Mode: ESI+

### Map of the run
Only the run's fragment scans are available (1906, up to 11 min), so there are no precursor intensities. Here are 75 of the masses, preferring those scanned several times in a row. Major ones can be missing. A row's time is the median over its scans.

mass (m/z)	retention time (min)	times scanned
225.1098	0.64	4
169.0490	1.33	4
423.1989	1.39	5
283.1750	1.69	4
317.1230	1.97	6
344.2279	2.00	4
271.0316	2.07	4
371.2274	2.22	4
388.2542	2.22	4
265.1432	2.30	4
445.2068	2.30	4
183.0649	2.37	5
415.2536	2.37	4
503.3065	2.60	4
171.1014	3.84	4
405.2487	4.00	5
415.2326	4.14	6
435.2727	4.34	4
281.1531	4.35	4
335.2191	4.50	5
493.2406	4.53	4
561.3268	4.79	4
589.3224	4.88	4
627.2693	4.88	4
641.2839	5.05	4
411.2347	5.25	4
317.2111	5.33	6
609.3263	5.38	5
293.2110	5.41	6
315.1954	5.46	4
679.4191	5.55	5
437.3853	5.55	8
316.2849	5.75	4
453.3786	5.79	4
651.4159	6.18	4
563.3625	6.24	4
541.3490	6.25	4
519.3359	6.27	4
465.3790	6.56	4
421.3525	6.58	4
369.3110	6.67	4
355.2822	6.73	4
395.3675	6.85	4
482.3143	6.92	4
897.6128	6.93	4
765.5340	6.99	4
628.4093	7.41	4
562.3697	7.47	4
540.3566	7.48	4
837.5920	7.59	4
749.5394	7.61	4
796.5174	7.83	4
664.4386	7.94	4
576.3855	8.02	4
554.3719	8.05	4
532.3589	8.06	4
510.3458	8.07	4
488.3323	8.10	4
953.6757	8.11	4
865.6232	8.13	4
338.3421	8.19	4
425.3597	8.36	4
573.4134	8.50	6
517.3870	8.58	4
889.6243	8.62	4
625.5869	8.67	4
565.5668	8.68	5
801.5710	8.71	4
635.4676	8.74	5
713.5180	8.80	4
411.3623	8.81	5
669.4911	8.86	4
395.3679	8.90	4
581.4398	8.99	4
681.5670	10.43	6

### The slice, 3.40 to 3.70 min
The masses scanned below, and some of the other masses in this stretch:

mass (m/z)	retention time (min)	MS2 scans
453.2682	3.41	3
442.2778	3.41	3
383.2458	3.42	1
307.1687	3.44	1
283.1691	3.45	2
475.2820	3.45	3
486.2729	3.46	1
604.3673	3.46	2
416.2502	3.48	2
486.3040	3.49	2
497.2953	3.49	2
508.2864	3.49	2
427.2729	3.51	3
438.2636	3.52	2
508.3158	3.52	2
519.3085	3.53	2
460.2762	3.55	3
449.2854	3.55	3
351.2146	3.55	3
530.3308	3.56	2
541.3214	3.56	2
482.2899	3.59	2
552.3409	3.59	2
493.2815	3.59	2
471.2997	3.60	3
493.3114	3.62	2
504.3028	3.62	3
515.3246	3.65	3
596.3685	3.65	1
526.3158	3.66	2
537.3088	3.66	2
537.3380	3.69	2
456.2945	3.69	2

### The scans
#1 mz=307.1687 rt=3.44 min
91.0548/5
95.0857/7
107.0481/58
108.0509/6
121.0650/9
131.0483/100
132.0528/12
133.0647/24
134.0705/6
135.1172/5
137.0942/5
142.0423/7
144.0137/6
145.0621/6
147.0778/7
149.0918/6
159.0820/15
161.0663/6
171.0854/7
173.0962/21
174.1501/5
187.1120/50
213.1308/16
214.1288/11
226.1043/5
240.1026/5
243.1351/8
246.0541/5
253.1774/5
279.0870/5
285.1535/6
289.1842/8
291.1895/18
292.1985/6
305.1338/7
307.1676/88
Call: Ion formula C21H23O2+; adduct and structure open. May be an in-source fragment.
Assigned peaks:
- 307.1676 = precursor
- 187.1120 = C13H15O+
- 173.0962 = C12H13O+
- 135.1172 = C10H15+
- 133.0647 = C9H9O+
- 131.0483 = C9H7O+
- 121.0650 = C8H9O+
- 107.0481 = C7H7O+
- 95.0857 = C7H11+
- 91.0548 = C7H7+

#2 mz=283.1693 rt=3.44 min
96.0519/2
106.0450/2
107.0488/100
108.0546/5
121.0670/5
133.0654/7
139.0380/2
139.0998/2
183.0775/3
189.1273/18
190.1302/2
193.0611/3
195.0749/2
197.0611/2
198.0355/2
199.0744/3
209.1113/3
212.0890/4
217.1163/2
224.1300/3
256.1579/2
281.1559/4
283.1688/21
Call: Ion C19H23O2+, likely [M+H]+ of C19H22O2; structure open. This scan alone may not settle the call.
Assigned peaks:
- 283.1688 = precursor
- 189.1273 = C13H17O+ loss of C6H6O
- 133.0654 = C9H9O+
- 107.0488 = C7H7O+

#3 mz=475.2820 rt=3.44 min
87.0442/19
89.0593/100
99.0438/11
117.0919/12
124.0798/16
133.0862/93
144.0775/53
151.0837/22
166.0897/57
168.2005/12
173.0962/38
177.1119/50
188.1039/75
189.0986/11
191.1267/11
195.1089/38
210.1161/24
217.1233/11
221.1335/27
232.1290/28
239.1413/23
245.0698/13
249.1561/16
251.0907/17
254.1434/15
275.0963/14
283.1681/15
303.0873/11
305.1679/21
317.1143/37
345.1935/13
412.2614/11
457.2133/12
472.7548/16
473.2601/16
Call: Small ions: 133.0862 C6H13O3+, 99.0438 C5H7O2+, 89.0593 C4H9O2+, 87.0442 C4H7O2+.

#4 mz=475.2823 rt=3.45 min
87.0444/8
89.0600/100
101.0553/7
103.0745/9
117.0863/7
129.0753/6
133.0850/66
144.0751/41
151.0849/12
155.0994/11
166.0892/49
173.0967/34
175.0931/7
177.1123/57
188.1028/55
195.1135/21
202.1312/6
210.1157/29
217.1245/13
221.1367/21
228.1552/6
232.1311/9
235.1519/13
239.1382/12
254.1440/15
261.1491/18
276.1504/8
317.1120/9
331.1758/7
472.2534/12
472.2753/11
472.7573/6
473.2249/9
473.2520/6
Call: Small ions: 89.0600 C4H9O2+, 87.0444 C4H7O2+.

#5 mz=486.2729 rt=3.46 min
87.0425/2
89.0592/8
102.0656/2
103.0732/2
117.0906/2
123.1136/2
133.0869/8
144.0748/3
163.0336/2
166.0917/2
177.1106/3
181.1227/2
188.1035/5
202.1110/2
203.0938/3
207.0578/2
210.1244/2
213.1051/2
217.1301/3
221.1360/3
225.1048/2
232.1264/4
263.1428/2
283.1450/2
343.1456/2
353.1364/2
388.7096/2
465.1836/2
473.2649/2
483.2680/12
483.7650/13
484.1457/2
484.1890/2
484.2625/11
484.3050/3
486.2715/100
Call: Small ions: 117.0906 C6H13O2+, 102.0656 C3H8N3O+, 89.0592 C4H9O2+.

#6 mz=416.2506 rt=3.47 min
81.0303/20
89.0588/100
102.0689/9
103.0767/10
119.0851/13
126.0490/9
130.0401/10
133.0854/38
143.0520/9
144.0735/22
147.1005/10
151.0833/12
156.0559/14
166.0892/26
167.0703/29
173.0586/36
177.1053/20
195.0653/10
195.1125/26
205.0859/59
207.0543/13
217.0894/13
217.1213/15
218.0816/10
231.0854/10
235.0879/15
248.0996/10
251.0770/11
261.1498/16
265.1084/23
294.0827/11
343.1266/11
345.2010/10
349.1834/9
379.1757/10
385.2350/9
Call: Small ions: 167.0703 C9H11O3+, 119.0851 C9H11+.

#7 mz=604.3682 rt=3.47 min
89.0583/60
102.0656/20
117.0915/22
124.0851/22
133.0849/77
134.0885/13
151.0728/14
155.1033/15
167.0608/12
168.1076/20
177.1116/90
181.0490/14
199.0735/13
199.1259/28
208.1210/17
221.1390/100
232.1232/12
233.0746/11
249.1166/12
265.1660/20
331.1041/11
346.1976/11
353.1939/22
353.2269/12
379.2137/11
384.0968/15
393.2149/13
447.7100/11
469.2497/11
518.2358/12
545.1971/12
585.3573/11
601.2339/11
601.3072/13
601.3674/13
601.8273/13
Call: Ion formula C30H54NO11+; adduct and structure open. This scan alone may not settle the call.

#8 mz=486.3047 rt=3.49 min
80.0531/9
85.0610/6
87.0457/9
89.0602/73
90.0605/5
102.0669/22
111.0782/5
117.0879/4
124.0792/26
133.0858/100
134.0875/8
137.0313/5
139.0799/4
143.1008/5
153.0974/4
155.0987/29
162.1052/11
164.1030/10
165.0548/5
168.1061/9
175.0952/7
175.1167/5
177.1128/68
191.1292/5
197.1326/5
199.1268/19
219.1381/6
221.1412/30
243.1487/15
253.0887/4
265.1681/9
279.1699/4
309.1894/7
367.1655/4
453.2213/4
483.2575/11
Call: Tentative composition C25H44NO8+. This scan alone may not settle the call.
Ranked candidates for C25H45NO9 [M+H-H2O]+:
- Pederin, C=C1CC(OC)(C(O)C(=O)NC(OC)C2CC(O)C(C)(C)C(CC(COC)OC)O2)OC(C)C1C 20%
- something else 80%
Assigned peaks:
- 309.1894 = C14H29O7+
- 221.1412 = C13H19NO2+•
- 219.1381 = C14H19O2+
- 197.1326 = C15H17+
- 175.0952 = C8H15O4+
- 165.0548 = C9H9O3+
- 133.0858 = C6H13O3+
- 89.0602 = C4H9O2+

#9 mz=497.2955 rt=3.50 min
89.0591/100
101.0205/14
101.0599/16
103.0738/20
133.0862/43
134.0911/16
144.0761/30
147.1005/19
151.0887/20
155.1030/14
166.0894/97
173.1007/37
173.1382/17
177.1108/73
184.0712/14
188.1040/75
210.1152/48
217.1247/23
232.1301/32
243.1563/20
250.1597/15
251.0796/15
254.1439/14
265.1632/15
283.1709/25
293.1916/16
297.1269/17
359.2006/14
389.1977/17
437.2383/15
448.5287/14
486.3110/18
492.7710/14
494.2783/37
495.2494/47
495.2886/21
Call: Tentative composition C23H45O11+. This scan alone may not settle the call. Some main peaks are unassigned, so the spectrum may be mixed.

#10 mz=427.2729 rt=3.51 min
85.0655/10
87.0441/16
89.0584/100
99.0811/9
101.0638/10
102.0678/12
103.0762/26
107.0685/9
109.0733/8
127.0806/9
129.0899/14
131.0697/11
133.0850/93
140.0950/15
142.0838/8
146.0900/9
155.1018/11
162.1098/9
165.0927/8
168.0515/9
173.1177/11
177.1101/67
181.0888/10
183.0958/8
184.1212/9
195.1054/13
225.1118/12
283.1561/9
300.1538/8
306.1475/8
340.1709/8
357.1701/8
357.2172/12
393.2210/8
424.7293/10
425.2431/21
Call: Tentative composition C20H43O7S+. This scan alone may not settle the call.

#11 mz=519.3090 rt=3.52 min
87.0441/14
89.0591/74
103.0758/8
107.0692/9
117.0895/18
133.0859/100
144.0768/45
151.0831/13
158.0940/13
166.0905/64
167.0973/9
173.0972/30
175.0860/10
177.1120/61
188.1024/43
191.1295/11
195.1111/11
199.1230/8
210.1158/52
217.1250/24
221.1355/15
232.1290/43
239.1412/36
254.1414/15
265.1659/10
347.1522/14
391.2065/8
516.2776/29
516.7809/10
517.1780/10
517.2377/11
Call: Small ions: 133.0859 C6H13O3+, 103.0758 C5H11O2+, 89.0591 C4H9O2+, 87.0441 C4H7O2+.

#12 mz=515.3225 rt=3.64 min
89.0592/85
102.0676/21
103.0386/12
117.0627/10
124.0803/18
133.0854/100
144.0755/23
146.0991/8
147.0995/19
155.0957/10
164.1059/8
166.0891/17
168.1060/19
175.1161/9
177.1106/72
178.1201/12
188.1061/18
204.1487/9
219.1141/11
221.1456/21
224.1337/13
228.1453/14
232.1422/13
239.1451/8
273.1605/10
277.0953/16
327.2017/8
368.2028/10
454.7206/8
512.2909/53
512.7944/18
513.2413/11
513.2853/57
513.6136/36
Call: Small ions: 103.0386 C4H7O3+, 89.0592 C4H9O2+.

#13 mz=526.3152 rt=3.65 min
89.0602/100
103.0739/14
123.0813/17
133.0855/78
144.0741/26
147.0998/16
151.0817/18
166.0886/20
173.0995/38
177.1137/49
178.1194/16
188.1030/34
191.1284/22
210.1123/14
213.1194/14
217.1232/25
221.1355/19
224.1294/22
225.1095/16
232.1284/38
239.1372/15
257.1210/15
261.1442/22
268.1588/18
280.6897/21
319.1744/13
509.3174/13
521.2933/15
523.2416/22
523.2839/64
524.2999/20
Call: Small ions: 133.0855 C6H13O3+, 89.0602 C4H9O2+.

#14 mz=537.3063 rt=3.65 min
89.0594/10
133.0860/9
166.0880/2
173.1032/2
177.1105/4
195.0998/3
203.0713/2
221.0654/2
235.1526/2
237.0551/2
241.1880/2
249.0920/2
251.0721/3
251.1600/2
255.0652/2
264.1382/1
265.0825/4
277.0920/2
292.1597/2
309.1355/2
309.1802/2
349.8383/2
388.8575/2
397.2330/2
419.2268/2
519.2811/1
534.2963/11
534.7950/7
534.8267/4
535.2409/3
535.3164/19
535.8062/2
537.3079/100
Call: Small ions: 133.0860 C6H13O3+, 89.0594 C4H9O2+.

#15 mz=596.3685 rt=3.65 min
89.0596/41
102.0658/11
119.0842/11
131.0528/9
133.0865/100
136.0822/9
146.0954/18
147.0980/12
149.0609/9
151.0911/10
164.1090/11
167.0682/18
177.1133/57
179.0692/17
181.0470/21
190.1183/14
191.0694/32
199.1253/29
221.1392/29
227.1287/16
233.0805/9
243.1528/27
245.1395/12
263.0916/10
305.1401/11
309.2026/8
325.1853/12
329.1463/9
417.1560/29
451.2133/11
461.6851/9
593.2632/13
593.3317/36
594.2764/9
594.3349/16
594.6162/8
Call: Small ions: 102.0658 C3H8N3O+, 89.0596 C4H9O2+.

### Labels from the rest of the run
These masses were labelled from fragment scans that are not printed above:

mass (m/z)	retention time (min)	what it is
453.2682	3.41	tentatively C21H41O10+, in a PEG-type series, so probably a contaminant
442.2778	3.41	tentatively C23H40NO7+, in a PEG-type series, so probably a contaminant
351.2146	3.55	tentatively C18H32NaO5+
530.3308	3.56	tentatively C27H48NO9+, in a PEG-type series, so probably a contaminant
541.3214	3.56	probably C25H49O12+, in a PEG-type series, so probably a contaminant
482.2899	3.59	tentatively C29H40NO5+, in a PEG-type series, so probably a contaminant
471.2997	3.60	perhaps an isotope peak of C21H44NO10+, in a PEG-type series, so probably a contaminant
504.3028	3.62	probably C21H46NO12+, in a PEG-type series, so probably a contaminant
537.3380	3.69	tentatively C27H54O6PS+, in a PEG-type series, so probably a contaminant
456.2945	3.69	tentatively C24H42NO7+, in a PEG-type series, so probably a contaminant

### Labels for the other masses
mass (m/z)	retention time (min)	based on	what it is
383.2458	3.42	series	likely an ethoxylated polymer, one of a series 44.026 Da apart in neutral mass
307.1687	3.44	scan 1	probably C21H23O2+
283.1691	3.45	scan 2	probably C19H22O2 [M+H]+
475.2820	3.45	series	likely an ethoxylated polymer, one of a series 44.026 Da apart in neutral mass
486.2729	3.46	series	likely an ethoxylated polymer, one of a series 44.026 Da apart in neutral mass
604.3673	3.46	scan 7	probably C30H54NO11+, in a PEG-type series, so probably a contaminant
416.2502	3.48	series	likely an ethoxylated polymer, one of a series 44.026 Da apart in neutral mass
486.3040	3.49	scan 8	tentatively C25H44NO8+, in a PEG-type series, so probably a contaminant
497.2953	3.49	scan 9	tentatively C23H45O11+ (the spectrum may be mixed), in a PEG-type series, so probably a contaminant
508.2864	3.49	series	likely an ethoxylated polymer, one of a series 44.026 Da apart in neutral mass
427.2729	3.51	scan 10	tentatively C20H43O7S+, in a PEG-type series, so probably a contaminant
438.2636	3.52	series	likely an ethoxylated polymer, one of a series 44.026 Da apart in neutral mass
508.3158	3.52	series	likely an ethoxylated polymer, one of a series 44.026 Da apart in neutral mass
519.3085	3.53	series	likely an ethoxylated polymer, one of a series 44.026 Da apart in neutral mass
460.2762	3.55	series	likely an ethoxylated polymer, one of a series 44.026 Da apart in neutral mass
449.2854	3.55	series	likely an ethoxylated polymer, one of a series 44.026 Da apart in neutral mass
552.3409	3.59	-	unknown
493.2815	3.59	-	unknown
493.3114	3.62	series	likely an ethoxylated polymer, one of a series 44.026 Da apart in neutral mass
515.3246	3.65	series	likely an ethoxylated polymer, one of a series 44.026 Da apart in neutral mass
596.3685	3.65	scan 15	unknown
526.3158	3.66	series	likely an ethoxylated polymer, one of a series 44.026 Da apart in neutral mass
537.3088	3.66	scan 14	unknown